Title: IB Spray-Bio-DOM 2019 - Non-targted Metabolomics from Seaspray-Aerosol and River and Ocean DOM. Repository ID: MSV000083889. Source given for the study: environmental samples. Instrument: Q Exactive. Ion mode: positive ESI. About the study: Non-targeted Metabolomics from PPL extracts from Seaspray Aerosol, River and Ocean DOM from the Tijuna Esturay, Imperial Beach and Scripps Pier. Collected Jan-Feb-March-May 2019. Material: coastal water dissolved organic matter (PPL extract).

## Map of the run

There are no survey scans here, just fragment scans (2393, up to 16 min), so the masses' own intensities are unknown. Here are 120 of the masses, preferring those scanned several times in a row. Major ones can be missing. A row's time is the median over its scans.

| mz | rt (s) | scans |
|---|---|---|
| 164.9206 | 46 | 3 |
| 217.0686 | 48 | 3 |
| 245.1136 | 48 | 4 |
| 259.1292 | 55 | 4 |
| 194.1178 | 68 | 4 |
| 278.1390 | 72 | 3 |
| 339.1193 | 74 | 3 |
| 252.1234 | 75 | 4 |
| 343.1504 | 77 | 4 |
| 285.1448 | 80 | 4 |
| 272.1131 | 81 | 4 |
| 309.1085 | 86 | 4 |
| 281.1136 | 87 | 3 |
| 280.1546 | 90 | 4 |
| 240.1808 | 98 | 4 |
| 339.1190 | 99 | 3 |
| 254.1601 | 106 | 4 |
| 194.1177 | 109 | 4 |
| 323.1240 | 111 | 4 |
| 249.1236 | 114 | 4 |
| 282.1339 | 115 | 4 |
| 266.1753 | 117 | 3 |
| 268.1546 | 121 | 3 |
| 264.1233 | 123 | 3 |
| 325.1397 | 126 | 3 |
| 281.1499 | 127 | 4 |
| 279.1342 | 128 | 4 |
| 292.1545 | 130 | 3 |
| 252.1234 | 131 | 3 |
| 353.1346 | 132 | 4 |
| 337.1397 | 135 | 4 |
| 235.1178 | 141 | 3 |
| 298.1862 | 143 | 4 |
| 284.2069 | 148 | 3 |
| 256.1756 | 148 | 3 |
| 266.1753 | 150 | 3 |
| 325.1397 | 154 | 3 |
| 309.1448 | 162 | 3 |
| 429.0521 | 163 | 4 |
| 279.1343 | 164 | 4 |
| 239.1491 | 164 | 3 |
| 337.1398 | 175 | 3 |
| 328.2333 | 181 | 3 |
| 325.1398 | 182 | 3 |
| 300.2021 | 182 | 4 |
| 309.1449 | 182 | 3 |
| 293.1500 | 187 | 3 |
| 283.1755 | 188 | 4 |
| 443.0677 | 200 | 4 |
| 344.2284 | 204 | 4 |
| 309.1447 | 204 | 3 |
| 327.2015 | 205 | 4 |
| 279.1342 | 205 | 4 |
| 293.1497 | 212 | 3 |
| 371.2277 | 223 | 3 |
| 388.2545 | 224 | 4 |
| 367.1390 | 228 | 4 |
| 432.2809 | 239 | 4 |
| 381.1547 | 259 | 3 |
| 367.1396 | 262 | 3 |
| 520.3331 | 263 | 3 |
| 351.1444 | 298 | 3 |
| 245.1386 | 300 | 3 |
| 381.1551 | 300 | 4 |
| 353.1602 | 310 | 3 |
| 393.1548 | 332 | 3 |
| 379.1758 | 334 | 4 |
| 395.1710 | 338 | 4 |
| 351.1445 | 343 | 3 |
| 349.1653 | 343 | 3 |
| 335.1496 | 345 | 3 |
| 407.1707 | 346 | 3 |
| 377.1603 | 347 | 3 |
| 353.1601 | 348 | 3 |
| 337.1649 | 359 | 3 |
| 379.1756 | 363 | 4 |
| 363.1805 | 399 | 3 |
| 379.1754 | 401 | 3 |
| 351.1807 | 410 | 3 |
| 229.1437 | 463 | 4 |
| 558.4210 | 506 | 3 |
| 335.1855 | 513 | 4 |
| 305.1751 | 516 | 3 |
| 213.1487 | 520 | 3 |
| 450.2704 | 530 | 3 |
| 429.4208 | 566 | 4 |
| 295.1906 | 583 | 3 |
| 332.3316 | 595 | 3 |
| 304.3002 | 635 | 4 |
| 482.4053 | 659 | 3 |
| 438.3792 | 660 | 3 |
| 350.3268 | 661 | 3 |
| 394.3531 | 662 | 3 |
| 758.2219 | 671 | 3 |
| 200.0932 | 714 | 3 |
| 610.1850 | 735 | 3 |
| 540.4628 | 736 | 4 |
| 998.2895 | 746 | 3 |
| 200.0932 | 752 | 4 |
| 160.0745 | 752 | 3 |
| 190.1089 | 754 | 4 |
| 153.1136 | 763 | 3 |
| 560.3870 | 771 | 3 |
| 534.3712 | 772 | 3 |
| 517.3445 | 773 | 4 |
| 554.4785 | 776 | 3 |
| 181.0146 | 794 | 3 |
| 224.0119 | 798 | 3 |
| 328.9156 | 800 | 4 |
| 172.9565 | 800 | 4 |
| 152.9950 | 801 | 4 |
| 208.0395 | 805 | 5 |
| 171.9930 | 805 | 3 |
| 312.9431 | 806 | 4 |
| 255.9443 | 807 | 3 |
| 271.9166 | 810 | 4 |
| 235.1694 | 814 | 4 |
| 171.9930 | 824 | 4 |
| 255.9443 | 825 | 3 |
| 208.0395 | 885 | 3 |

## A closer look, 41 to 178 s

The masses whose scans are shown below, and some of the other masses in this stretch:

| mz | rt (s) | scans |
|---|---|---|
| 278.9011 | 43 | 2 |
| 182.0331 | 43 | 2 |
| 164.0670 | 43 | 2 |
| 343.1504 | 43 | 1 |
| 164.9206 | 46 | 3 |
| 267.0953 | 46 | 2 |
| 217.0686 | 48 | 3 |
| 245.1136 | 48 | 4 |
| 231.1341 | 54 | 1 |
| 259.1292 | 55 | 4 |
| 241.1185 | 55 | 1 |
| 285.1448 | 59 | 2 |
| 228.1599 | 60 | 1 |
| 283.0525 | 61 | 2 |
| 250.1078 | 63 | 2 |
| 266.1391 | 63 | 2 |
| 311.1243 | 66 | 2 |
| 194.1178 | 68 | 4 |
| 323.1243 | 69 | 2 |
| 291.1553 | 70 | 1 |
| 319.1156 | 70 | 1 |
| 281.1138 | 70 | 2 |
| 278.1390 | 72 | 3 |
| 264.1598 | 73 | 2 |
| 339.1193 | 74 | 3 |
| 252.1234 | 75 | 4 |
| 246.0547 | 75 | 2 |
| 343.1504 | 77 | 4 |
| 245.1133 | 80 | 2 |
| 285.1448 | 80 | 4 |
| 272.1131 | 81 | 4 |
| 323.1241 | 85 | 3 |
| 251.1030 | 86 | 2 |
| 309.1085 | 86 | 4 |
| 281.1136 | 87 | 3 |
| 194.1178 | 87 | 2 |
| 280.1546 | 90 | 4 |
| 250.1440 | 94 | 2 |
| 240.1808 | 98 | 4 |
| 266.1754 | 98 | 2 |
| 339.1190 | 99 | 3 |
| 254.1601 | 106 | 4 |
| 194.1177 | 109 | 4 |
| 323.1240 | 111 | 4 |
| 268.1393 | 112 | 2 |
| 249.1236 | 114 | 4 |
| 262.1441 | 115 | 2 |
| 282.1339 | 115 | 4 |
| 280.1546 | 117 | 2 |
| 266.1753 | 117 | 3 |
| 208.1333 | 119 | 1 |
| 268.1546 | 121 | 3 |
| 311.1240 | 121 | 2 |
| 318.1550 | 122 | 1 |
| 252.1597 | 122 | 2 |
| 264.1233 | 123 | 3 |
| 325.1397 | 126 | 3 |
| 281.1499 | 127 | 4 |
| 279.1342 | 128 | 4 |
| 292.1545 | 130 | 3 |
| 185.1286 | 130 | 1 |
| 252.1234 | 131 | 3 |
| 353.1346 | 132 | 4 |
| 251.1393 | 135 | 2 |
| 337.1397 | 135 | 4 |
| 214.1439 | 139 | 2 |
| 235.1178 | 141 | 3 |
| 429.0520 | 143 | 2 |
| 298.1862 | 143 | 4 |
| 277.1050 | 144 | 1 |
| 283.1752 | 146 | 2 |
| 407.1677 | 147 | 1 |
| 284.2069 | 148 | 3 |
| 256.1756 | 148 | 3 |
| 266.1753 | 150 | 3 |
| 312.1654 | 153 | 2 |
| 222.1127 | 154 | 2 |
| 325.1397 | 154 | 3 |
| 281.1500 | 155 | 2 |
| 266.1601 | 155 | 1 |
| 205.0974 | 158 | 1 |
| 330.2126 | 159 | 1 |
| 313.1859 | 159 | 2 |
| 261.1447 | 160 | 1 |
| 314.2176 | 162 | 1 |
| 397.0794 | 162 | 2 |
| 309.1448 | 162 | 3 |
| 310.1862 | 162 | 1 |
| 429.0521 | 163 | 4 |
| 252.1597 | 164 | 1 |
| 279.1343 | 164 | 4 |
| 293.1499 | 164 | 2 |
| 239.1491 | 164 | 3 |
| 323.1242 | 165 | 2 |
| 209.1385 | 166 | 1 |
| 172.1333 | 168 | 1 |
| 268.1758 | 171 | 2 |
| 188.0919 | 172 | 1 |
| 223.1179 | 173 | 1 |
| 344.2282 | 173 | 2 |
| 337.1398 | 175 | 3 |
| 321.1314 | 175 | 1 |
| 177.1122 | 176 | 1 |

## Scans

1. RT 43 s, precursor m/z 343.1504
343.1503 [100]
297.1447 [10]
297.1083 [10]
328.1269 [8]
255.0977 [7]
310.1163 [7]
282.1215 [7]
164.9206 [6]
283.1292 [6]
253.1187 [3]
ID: Likely formula C15H22N2O7 ([M+H]+, ion C15H23N2O7+).
Annotated peaks: 253.1187: C12H17N2O4+ (C3H6O3 lost); 255.0977: C11H15N2O5+ (C4H8O2 lost); 282.1215: C13H18N2O5+•; 283.1292: C13H19N2O5+ (C2H4O2 lost); 297.1083: C13H17N2O6+ (C2H6O lost); 297.1447: C14H21N2O5+ (CH2O2 lost); 310.1163: C14H18N2O6+•; 328.1269: C14H20N2O7+•; 343.1503: C15H23N2O7+ precursor

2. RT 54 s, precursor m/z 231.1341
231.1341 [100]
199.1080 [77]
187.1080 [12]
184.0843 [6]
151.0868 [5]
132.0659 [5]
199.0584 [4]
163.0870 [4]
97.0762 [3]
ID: Likely formula C10H18N2O4 ([M+H]+, ion C10H19N2O4+).
Annotated peaks: 97.0762: C5H9N2+; 132.0659: C5H10NO3+ (C5H9NO lost); 151.0868: C8H11N2O+; 163.0870: C9H11N2O+; 187.1080: C8H15N2O3+ (C2H4O lost); 199.1080: C9H15N2O3+ (CH4O lost); 231.1341: C10H19N2O4+ precursor
Candidates for C10H18N2O4 [M+H]+, with the chance of each: COC1=C(NCCO)CC(O)(CO)CC1=N (in silico), p=0.21; something else, p=0.79

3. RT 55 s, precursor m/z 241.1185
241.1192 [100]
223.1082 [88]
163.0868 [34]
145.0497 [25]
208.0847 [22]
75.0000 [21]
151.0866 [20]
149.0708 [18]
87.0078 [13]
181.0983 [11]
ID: Likely formula C11H16N2O4 ([M+H]+, ion C11H17N2O4+).
Annotated peaks: 87.0078: C3H3O3+; 145.0497: C6H9O4+ (C5H8N2 lost); 149.0708: C8H9N2O+ (C3H8O3 lost); 151.0866: C8H11N2O+ (C3H6O3 lost); 163.0868: C9H11N2O+ (C2H6O3 lost); 181.0983: C9H13N2O2+ (C2H4O2 lost); 208.0847: C10H12N2O3+•; 223.1082: C11H15N2O3+ (H2O lost); 241.1192: C11H17N2O4+ precursor

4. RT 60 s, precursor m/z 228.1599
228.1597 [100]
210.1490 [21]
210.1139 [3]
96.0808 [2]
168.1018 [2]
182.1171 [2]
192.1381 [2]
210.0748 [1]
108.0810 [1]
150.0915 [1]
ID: The ion is C12H22NO3+.
Annotated peaks: 96.0808: C6H10N+; 108.0810: C7H10N+; 150.0915: C9H12NO+; 168.1018: C9H14NO2+ (C3H8O lost); 182.1171: C10H16NO2+ (C2H6O lost); 192.1381: C12H18NO+ (2 H2O lost); 210.1490: C12H20NO2+ (H2O lost); 228.1597: C12H22NO3+ precursor

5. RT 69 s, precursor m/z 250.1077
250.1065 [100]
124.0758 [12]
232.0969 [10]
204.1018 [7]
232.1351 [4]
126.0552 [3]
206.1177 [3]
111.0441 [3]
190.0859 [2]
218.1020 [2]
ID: The ion is C13H16NO4+.
Annotated peaks: 111.0441: C6H7O2+; 124.0758: C7H10NO+; 126.0552: C6H8NO2+; 190.0859: C11H12NO2+ (C2H4O2 lost); 204.1018: C12H14NO2+ (CH2O2 lost); 206.1177: C12H16NO2+ (CO2 lost); 232.0969: C13H14NO3+ (H2O lost); 250.1065: C13H16NO4+ precursor

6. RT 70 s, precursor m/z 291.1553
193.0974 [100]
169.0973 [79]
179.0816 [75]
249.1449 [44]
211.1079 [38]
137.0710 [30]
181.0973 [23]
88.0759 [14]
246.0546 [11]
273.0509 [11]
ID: Likely formula C12H22N2O6 ([M+H]+, ion C12H23N2O6+).
Annotated peaks: 88.0759: C4H10NO+; 137.0710: C7H9N2O+; 169.0973: C8H13N2O2+; 179.0816: C9H11N2O2+; 181.0973: C9H13N2O2+; 193.0974: C10H13N2O2+; 211.1079: C10H15N2O3+; 249.1449: C10H21N2O5+ (C2H2O lost)

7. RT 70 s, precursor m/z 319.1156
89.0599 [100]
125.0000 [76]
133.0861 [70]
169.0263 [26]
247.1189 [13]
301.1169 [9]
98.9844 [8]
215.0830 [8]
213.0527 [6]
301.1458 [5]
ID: Likely formula C10H23O9P ([M+H]+, ion C10H24O9P+).
Annotated peaks: 89.0599: C4H9O2+; 98.9844: H4O4P+; 125.0000: C2H6O4P+; 133.0861: C6H13O3+; 169.0263: C4H10O5P+; 213.0527: C6H14O6P+
Candidates for C10H23O9P [M+H]+, with the chance of each: O=P(O)(O)OCCOCCOCCOCCOCCO (in silico), p=0.22; something else, p=0.78

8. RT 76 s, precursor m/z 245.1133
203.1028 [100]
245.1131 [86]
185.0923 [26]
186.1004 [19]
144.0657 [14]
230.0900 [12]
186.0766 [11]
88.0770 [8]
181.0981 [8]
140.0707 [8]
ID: The ion is C10H17N2O5+.
Annotated peaks: 140.0707: C7H10NO2+; 144.0657: C6H10NO3+; 181.0981: C9H13N2O2+ (CH2O2 + H2O lost); 185.0923: C8H13N2O3+ (C2H4O2 lost); 186.0766: C8H12NO4+ (C2H5NO lost); 203.1028: C8H15N2O4+ (C2H2O lost); 230.0900: C9H14N2O5+•; 245.1131: C10H17N2O5+ precursor

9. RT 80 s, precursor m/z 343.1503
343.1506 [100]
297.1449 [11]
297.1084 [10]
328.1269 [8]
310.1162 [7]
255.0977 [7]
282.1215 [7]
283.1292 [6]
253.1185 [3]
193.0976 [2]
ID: Likely formula C15H22N2O7 ([M+H]+, ion C15H23N2O7+).
Annotated peaks: 193.0976: C10H13N2O2+; 253.1185: C12H17N2O4+ (C3H6O3 lost); 255.0977: C11H15N2O5+ (C4H8O2 lost); 282.1215: C13H18N2O5+•; 283.1292: C13H19N2O5+ (C2H4O2 lost); 297.1084: C13H17N2O6+ (C2H6O lost); 297.1449: C14H21N2O5+ (CH2O2 lost); 310.1162: C14H18N2O6+•; 328.1269: C14H20N2O7+•; 343.1506: C15H23N2O7+ precursor

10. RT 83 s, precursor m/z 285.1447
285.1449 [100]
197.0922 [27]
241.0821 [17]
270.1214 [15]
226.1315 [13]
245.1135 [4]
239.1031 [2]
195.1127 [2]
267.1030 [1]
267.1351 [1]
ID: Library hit: Palythene; C13H20N2O5; [M+H]+; CC=CNC1=C(OC)C(=NCC(=O)O)CC(O)(CO)C1. Alternative with the same formula: CCC=NC1=C(OC)C(=NCC(=O)O)CC(O)(CO)C1.
Annotated peaks: 195.1127: C10H15N2O2+ (C3H6O3 lost); 197.0922: C9H13N2O3+ (C4H8O2 lost); 226.1315: C11H18N2O3+•; 239.1031: C11H15N2O4+ (C2H6O lost); 241.0821: C10H13N2O5+ (C3H8 lost); 267.1351: C13H19N2O4+ (H2O lost); 270.1214: C12H18N2O5+•; 285.1449: C13H21N2O5+ precursor

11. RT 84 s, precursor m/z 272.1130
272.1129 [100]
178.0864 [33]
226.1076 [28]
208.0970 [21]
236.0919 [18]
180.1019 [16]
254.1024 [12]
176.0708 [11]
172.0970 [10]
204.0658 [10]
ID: Likely formula C12H17NO6 ([M+H]+, ion C12H18NO6+).
Annotated peaks: 172.0970: C8H14NO3+; 176.0708: C10H10NO2+; 178.0864: C10H12NO2+ (C2H6O4 lost); 180.1019: C10H14NO2+ (C2H4O4 lost); 204.0658: C11H10NO3+; 208.0970: C11H14NO3+ (CH2O2 + H2O lost); 226.1076: C11H16NO4+ (CH2O2 lost); 236.0919: C12H14NO4+ (2 H2O lost); 254.1024: C12H16NO5+ (H2O lost); 272.1129: C12H18NO6+ precursor

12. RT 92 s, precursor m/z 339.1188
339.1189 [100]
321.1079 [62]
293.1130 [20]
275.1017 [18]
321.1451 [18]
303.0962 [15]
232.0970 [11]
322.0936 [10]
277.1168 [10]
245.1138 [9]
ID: Likely formula C15H18N2O7 ([M+H]+, ion C15H19N2O7+).
Annotated peaks: 232.0970: C13H14NO3+; 293.1130: C14H17N2O5+ (CH2O2 lost); 321.1079: C15H17N2O6+ (H2O lost); 339.1189: C15H19N2O7+ precursor

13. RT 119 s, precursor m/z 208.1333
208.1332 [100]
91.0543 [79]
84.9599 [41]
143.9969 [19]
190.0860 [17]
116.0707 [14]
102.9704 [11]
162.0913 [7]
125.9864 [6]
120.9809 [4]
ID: The ion is C12H18NO2+.
Annotated peaks: 91.0543: C7H7+; 116.0707: C5H10NO2+ (C7H8 lost); 162.0913: C10H12NO+ (C2H6O lost); 208.1332: C12H18NO2+ precursor

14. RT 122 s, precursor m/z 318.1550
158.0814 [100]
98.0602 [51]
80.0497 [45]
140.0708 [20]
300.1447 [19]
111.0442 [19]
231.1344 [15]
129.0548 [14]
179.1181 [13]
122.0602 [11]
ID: The ion is C14H24NO7+.
Annotated peaks: 80.0497: C5H6N+; 98.0602: C5H8NO+; 111.0442: C6H7O2+; 122.0602: C7H8NO+; 129.0548: C6H9O3+; 140.0708: C7H10NO2+; 158.0814: C7H12NO3+; 300.1447: C14H22NO6+ (H2O lost)

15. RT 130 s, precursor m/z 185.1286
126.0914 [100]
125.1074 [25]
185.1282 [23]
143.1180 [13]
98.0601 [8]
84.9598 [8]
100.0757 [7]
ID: The ion is C9H17N2O2+.
Annotated peaks: 98.0601: C5H8NO+ (C4H9NO lost); 100.0757: C5H10NO+ (C4H7NO lost); 125.1074: C7H13N2+ (C2H4O2 lost); 126.0914: C7H12NO+ (C2H5NO lost); 143.1180: C7H15N2O+ (C2H2O lost); 185.1282: C9H17N2O2+ precursor

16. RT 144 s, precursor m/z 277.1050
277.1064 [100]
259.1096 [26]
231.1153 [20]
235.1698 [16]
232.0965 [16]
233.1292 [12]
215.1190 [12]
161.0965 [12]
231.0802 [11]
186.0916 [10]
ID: Ion formula probably C10H22KO6+. This ion alone may not settle the call.

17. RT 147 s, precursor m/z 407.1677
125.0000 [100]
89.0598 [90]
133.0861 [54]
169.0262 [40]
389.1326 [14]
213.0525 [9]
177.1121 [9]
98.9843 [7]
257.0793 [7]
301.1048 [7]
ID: Likely formula C14H31O11P ([M+H]+, ion C14H32O11P+).
Annotated peaks: 89.0598: C4H9O2+; 98.9843: H4O4P+; 125.0000: C2H6O4P+; 133.0861: C6H13O3+; 169.0262: C4H10O5P+; 177.1121: C8H17O4+; 213.0525: C6H14O6P+; 257.0793: C8H18O7P+; 301.1048: C10H22O8P+
Candidates for C14H31O11P [M+H]+, with the chance of each: O=P(O)(O)OCCOCCOCCOCCOCCOCCOCCO (in silico), p=0.20; something else, p=0.80

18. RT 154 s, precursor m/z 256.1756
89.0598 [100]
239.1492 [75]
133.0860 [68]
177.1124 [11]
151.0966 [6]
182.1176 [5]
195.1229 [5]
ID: Best structure, with high confidence: pentaethylene glycol, OCCOCCOCCOCCOCCO (C10H22O6, [M+NH4]+).
Annotated peaks: 89.0598: C4H9O2+ (piece *CCOCCO); 133.0860: C6H13O3+ (piece *CCOCCOCCO); 151.0966: C6H15O4+ (piece *OCCOCCOCCO); 177.1124: C8H17O4+ (piece *CCOCCOCCOCCO); 195.1229: C8H19O5+ (piece *OCCOCCOCCOCCO); 239.1492: C10H23O6+ (NH3 lost)
Candidates for C10H22O6 [M+NH4]+, with the chance of each: pentaethylene glycol, OCCOCCOCCOCCOCCO, p=0.91; something else, p=0.09

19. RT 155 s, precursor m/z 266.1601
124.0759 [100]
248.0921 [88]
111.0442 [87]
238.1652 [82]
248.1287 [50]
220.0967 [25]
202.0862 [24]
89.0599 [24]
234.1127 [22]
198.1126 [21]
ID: The ion is C11H24NO6+. This ion alone may not settle the call.
Annotated peaks: 89.0599: C4H9O2+; 111.0442: C6H7O2+; 124.0759: C7H10NO+; 198.1126: C10H16NO3+; 238.1652: C10H24NO5+ (CO lost)

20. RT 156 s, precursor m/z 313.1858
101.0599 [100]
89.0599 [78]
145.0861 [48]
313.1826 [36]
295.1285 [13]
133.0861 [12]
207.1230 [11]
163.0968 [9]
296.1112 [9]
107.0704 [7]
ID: Likely formula C13H28O8 ([M+H]+, ion C13H29O8+).
Annotated peaks: 89.0599: C4H9O2+; 101.0599: C5H9O2+; 107.0704: C4H11O3+; 133.0861: C6H13O3+; 145.0861: C7H13O3+; 163.0968: C7H15O4+; 207.1230: C9H19O5+; 313.1826: C13H29O8+ precursor

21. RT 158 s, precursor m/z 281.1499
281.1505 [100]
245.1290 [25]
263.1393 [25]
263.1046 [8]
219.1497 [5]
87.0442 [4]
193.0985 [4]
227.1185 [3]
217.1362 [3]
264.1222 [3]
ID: The ion is C14H21N2O4+.
Annotated peaks: 87.0442: C4H7O2+; 219.1497: C13H19N2O+ (CH2O3 lost); 227.1185: C14H15N2O+ (3 H2O lost); 245.1290: C14H17N2O2+ (2 H2O lost); 263.1393: C14H19N2O3+ (H2O lost); 281.1505: C14H21N2O4+ precursor

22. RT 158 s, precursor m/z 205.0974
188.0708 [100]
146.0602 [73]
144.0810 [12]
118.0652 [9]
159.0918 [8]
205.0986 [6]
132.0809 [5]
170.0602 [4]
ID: Putatively Tryptophan (C11H12N2O2, [M+H]+): NC(Cc1c[nH]c2ccccc12)C(=O)O The isomer O=C(O)CNCc1c[nH]c2ccccc12 fits about as well.
Annotated peaks: 118.0652: C8H8N+ (C3H5NO2 lost); 132.0809: C9H10N+ (C2H3NO2 lost); 144.0810: C10H10N+ (CH3NO2 lost); 146.0602: C9H8NO+ (C2H5NO lost); 159.0918: C10H11N2+ (CH2O2 lost); 170.0602: C11H8NO+ (H2O + NH3 lost); 188.0708: C11H10NO2+ (NH3 lost); 205.0986: C11H13N2O2+ precursor

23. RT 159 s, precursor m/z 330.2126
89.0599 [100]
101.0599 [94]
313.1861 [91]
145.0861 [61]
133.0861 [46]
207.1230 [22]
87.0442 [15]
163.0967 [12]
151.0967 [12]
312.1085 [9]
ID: Appears at about the same time as scan 20, and the two masses fit one molecule, C13H28O8, as [M+H]+ there and [M+NH4]+ here. That would make the ion C13H32NO8+.
Annotated peaks: 87.0442: C4H7O2+; 89.0599: C4H9O2+; 101.0599: C5H9O2+; 133.0861: C6H13O3+; 145.0861: C7H13O3+; 151.0967: C6H15O4+; 163.0967: C7H15O4+; 313.1861: C13H29O8+ (NH3 lost)
Candidates for C13H28O8 [M+NH4]+, with the chance of each: OCCOCCOCCOCC(O)COCCOCCO (in silico), p=0.07; OCCOCCOCCOCCOCC(O)COCCO (in silico), p=0.04; pentaerythritol ethoxylate (3/4 EO/OH), OCCOCC(COCCO)(COCCO)COCCO, p=0.03; something else, p=0.86

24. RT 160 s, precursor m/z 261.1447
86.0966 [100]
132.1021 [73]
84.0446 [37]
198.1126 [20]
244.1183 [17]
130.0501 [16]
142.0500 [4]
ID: Level 2: gamma-Glutamylleucine | C11H20N2O5 | [M+H]+ | CC(C)CC(NC(=O)CCC(N)C(=O)O)C(=O)O Regioisomers cannot be ruled out by MS2.
Annotated peaks: 84.0446: C4H6NO+; 86.0966: C5H12N+; 130.0501: C5H8NO3+; 132.1021: C6H14NO2+; 142.0500: C6H8NO3+; 198.1126: C10H16NO3+ (CH5NO2 lost); 244.1183: C11H18NO5+ (NH3 lost)

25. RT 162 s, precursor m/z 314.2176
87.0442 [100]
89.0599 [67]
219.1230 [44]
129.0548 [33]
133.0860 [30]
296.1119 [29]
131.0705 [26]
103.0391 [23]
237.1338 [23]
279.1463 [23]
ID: The ion is C13H32NO7+. This ion alone may not settle the call.
Annotated peaks: 87.0442: C4H7O2+; 89.0599: C4H9O2+; 103.0391: C4H7O3+; 129.0548: C6H9O3+; 131.0705: C6H11O3+; 133.0860: C6H13O3+; 219.1230: C10H19O5+; 237.1338: C10H21O6+

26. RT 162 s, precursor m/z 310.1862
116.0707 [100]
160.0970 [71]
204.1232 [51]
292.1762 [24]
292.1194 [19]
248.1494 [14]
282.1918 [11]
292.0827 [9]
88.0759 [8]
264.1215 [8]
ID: Likely formula C13H27NO7 ([M+H]+, ion C13H28NO7+).
Annotated peaks: 88.0759: C4H10NO+; 116.0707: C5H10NO2+; 160.0970: C7H14NO3+; 204.1232: C9H18NO4+; 248.1494: C11H22NO5+ (C2H6O2 lost); 282.1918: C12H28NO6+ (CO lost); 292.1762: C13H26NO6+ (H2O lost)

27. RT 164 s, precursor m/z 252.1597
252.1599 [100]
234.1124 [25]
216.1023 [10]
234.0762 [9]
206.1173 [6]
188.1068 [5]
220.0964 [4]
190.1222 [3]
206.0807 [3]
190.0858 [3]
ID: The ion is C14H22NO3+. This ion alone may not settle the call.

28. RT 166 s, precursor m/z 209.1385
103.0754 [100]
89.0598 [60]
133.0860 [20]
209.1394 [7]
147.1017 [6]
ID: The ion is C9H21O5+.
Annotated peaks: 89.0598: C4H9O2+; 103.0754: C5H11O2+; 133.0860: C6H13O3+ (C3H8O2 lost); 147.1017: C7H15O3+ (C2H6O2 lost); 209.1394: C9H21O5+ precursor

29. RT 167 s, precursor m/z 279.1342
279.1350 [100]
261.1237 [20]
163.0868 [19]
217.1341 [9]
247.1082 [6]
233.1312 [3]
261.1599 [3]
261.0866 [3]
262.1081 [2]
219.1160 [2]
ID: The ion is C14H19N2O4+.
Annotated peaks: 163.0868: C9H11N2O+; 217.1341: C13H17N2O+ (CH2O3 lost); 247.1082: C13H15N2O3+ (CH4O lost); 261.1237: C14H17N2O3+ (H2O lost); 262.1081: C14H16NO4+ (NH3 lost); 279.1350: C14H19N2O4+ precursor

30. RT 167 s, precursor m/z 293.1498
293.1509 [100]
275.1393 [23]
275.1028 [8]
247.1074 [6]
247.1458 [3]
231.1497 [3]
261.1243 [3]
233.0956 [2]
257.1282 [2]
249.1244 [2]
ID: The ion is C15H21N2O4+.
Annotated peaks: 231.1497: C14H19N2O+ (CH2O3 lost); 247.1074: C13H15N2O3+ (C2H6O lost); 249.1244: C13H17N2O3+ (C2H4O lost); 257.1282: C15H17N2O2+ (2 H2O lost); 261.1243: C14H17N2O3+ (CH4O lost); 275.1393: C15H19N2O3+ (H2O lost); 293.1509: C15H21N2O4+ precursor

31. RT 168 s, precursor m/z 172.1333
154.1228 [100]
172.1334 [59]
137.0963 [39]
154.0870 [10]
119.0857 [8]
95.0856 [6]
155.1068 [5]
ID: [M+H]+ of gabapentin (C9H17NO2); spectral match. NCC1(CC(=O)O)CCCCC1.
Annotated peaks: 95.0856: C7H11+ (C2H7NO2 lost); 119.0857: C9H11+ (2 H2O + NH3 lost); 137.0963: C9H13O+ (H2O + NH3 lost); 154.1228: C9H16NO+ (H2O lost); 155.1068: C9H15O2+ (NH3 lost); 172.1334: C9H18NO2+ precursor

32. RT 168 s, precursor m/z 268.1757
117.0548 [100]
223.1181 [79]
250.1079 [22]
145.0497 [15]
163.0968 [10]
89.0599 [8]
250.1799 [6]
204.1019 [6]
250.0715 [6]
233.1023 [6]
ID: Likely formula C11H22O6 ([M+NH4]+, ion C11H26NO6+). Likely class: Carboxylic acids and derivatives.
Annotated peaks: 89.0599: C4H9O2+; 117.0548: C5H9O3+; 145.0497: C6H9O4+; 163.0968: C7H15O4+; 223.1181: C9H19O6+ (C2H7N lost)
Candidates for C11H22O6 [M+NH4]+, with the chance of each: methyl 2-[2-[2-(2-ethoxyethoxy)ethoxy]ethoxy]acetate, CCOCCOCCOCCOCC(=O)OC, p=0.11; something else, p=0.89

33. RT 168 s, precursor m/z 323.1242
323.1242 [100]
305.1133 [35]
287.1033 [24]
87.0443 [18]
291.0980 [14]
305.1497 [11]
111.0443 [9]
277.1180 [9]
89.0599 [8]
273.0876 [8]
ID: The ion is C15H19N2O6+.
Annotated peaks: 87.0443: C4H7O2+; 89.0599: C4H9O2+; 111.0443: C6H7O2+; 273.0876: C14H13N2O4+; 277.1180: C14H17N2O4+ (CH2O2 lost); 287.1033: C15H15N2O4+ (2 H2O lost); 291.0980: C14H15N2O5+ (CH4O lost); 305.1133: C15H17N2O5+ (H2O lost); 323.1242: C15H19N2O6+ precursor

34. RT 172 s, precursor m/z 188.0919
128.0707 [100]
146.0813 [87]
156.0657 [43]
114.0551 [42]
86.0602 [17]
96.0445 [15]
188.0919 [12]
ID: Likely formula C8H13NO4 ([M+H]+, ion C8H14NO4+).
Annotated peaks: 86.0602: C4H8NO+; 96.0445: C5H6NO+ (C3H8O3 lost); 114.0551: C5H8NO2+ (C3H6O2 lost); 128.0707: C6H10NO2+ (C2H4O2 lost); 146.0813: C6H12NO3+ (C2H2O lost); 156.0657: C7H10NO3+ (CH4O lost); 188.0919: C8H14NO4+ precursor
Candidates for C8H13NO4 [M+H]+, with the chance of each: methyl (2S,4R)-1-acetyl-4-hydroxypyrrolidine-2-carboxylate, COC(=O)C1CC(O)CN1C(C)=O, p=0.09; methyl (Z)-2-acetamido-4-methoxybut-2-enoate, COCC=C(NC(C)=O)C(=O)OC, p=0.06; something else, p=0.85

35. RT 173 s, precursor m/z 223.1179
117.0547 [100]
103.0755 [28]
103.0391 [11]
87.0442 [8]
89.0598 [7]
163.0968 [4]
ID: The ion is C9H19O6+.
Annotated peaks: 87.0442: C4H7O2+; 89.0598: C4H9O2+; 103.0391: C4H7O3+; 103.0755: C5H11O2+; 117.0547: C5H9O3+; 163.0968: C7H15O4+ (C2H4O2 lost)

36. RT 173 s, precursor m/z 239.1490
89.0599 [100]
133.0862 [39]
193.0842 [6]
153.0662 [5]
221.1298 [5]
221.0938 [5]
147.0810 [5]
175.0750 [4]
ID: Likely formula C10H22O6 ([M+H]+, ion C10H23O6+).
Annotated peaks: 89.0599: C4H9O2+; 133.0862: C6H13O3+
Candidates for C10H22O6 [M+H]+, with the chance of each: pentaethylene glycol, OCCOCCOCCOCCOCCO, p=0.43; something else, p=0.57

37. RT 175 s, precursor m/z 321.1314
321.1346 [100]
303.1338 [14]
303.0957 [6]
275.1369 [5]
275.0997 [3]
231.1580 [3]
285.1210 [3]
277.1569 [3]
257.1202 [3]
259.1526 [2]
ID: Unassigned.

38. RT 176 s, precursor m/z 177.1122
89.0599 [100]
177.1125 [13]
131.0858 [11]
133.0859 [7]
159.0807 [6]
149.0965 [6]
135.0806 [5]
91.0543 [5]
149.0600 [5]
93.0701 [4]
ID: The ion is C8H17O4+.
Annotated peaks: 89.0599: C4H9O2+ (C4H8O2 lost); 91.0543: C7H7+; 93.0701: C7H9+; 133.0859: C6H13O3+ (C2H4O lost); 177.1125: C8H17O4+ precursor

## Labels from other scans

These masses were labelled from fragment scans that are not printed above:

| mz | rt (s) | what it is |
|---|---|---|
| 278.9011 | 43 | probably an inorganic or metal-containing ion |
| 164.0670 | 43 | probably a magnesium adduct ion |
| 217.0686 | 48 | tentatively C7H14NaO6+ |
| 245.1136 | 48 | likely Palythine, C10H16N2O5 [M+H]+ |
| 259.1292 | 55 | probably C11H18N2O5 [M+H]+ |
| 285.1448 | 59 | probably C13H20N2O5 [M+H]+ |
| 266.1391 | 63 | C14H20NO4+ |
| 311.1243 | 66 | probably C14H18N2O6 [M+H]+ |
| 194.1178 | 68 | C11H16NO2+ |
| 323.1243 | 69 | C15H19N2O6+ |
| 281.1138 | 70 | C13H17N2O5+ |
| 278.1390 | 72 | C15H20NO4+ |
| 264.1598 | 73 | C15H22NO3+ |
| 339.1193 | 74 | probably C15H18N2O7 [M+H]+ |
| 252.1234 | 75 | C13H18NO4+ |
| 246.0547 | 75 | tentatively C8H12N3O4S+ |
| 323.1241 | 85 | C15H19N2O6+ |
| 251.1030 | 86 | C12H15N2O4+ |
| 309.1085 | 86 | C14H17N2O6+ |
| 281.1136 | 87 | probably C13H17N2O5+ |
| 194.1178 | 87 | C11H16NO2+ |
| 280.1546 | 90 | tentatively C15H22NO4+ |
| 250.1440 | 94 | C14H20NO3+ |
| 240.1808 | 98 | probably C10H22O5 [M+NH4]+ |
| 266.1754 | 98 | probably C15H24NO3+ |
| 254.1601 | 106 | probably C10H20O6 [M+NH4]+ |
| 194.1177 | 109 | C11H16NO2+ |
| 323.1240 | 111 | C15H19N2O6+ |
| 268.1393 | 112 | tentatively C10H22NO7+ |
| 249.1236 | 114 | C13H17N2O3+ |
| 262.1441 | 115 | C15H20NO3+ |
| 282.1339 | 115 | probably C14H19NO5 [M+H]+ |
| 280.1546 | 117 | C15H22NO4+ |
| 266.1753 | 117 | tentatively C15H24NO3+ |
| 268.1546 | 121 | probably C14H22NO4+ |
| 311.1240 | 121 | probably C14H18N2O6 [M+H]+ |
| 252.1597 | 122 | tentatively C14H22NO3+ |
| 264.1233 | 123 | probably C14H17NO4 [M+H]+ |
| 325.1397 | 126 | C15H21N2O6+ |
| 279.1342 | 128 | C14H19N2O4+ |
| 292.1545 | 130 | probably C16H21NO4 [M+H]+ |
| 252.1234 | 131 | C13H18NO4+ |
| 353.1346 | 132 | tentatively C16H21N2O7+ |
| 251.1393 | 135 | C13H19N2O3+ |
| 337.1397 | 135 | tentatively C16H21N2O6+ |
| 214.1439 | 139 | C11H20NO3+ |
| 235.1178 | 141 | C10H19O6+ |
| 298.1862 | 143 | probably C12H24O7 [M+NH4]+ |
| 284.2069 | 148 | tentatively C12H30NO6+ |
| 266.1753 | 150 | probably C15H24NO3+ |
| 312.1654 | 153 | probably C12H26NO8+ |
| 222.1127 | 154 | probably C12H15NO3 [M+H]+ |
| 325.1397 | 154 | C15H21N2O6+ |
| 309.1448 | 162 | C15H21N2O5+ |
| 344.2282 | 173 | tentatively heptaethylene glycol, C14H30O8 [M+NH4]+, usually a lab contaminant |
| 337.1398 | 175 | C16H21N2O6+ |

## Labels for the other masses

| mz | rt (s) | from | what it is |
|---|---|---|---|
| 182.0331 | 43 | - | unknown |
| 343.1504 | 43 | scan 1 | probably C15H22N2O7 [M+H]+ |
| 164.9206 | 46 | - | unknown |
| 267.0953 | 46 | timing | probably [M+Na]+ of the molecule that gives 245.1136 (likely Palythine) |
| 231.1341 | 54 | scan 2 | probably C10H18N2O4 [M+H]+ |
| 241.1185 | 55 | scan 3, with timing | probably [M+H-H2O]+ of the molecule that gives 259.1292 (C11H18N2O5) |
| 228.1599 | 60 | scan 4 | C12H22NO3+ |
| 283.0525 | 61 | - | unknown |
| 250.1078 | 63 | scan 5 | C13H16NO4+ |
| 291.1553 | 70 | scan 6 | probably C12H22N2O6 [M+H]+ |
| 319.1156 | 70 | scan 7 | probably C10H23O9P [M+H]+ |
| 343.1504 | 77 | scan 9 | probably C15H22N2O7 [M+H]+ |
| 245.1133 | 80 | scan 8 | C10H17N2O5+ |
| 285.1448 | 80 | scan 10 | putatively Palythene or an isomer, C13H20N2O5 [M+H]+ |
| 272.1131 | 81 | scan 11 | probably C12H17NO6 [M+H]+ |
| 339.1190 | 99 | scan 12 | probably C15H18N2O7 [M+H]+ |
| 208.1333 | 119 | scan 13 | C12H18NO2+ |
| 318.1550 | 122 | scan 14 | C14H24NO7+ |
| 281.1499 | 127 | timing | probably [M+NH4]+ of the molecule that gives 264.1233 (C14H17NO4) |
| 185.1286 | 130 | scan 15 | C9H17N2O2+ |
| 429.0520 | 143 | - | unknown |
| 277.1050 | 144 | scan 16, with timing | probably [M+K]+ of the molecule that gives 256.1756 (pentaethylene glycol), usually a lab contaminant |
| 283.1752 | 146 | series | likely an ethoxylated polymer, one of a series with steps of C2H4O |
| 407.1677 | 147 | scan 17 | probably C14H31O11P [M+H]+ |
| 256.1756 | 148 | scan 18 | pentaethylene glycol, C10H22O6 [M+NH4]+, usually a lab contaminant |
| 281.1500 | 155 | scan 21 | C14H21N2O4+ |
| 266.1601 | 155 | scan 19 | probably C11H24NO6+ |
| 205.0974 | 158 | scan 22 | putatively Tryptophan or an isomer, C11H12N2O2 [M+H]+ |
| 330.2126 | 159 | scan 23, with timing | probably [M+NH4]+ of the molecule that gives 313.1859 (C13H28O8) |
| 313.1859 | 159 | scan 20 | probably C13H28O8 [M+H]+ |
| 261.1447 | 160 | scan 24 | putatively gamma-Glutamylleucine or an isomer, C11H20N2O5 [M+H]+ |
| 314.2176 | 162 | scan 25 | probably C13H32NO7+ |
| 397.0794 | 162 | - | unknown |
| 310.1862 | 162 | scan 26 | probably C13H27NO7 [M+H]+ |
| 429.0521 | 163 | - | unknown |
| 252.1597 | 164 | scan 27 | probably C14H22NO3+ |
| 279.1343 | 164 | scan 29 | C14H19N2O4+ |
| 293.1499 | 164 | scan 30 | C15H21N2O4+ |
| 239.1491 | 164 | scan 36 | probably C10H22O6 [M+H]+, in a PEG-type series, so probably a contaminant |
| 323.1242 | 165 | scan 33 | C15H19N2O6+ |
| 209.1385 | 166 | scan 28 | C9H21O5+ |
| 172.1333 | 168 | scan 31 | putatively gabapentin, C9H17NO2 [M+H]+ |
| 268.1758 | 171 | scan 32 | probably C11H22O6 [M+NH4]+ |
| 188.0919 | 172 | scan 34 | probably C8H13NO4 [M+H]+ |
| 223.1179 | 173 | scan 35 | C9H19O6+, in a PEG-type series, so probably a contaminant |
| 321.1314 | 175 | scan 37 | unknown |
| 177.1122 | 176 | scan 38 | C8H17O4+ |

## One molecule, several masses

- At 48 s, 2 masses probably come from one molecule, likely Palythine (C10H16N2O5): 245.1136 [M+H]+ and 267.0953 [M+Na]+.
- At 55 s, 2 masses probably come from one molecule, C11H18N2O5: 259.1292 [M+H]+ and 241.1185 [M+H-H2O]+.
- At 123 s, 2 masses probably come from one molecule, C14H17NO4: 264.1233 [M+H]+ and 281.1499 [M+NH4]+.
- At 148 s, 2 masses probably come from one molecule, pentaethylene glycol (C10H22O6), usually a lab contaminant: 256.1756 [M+NH4]+ and 277.1050 [M+K]+.
- At 159 s, 2 masses probably come from one molecule, C13H28O8: 313.1859 [M+H]+ and 330.2126 [M+NH4]+.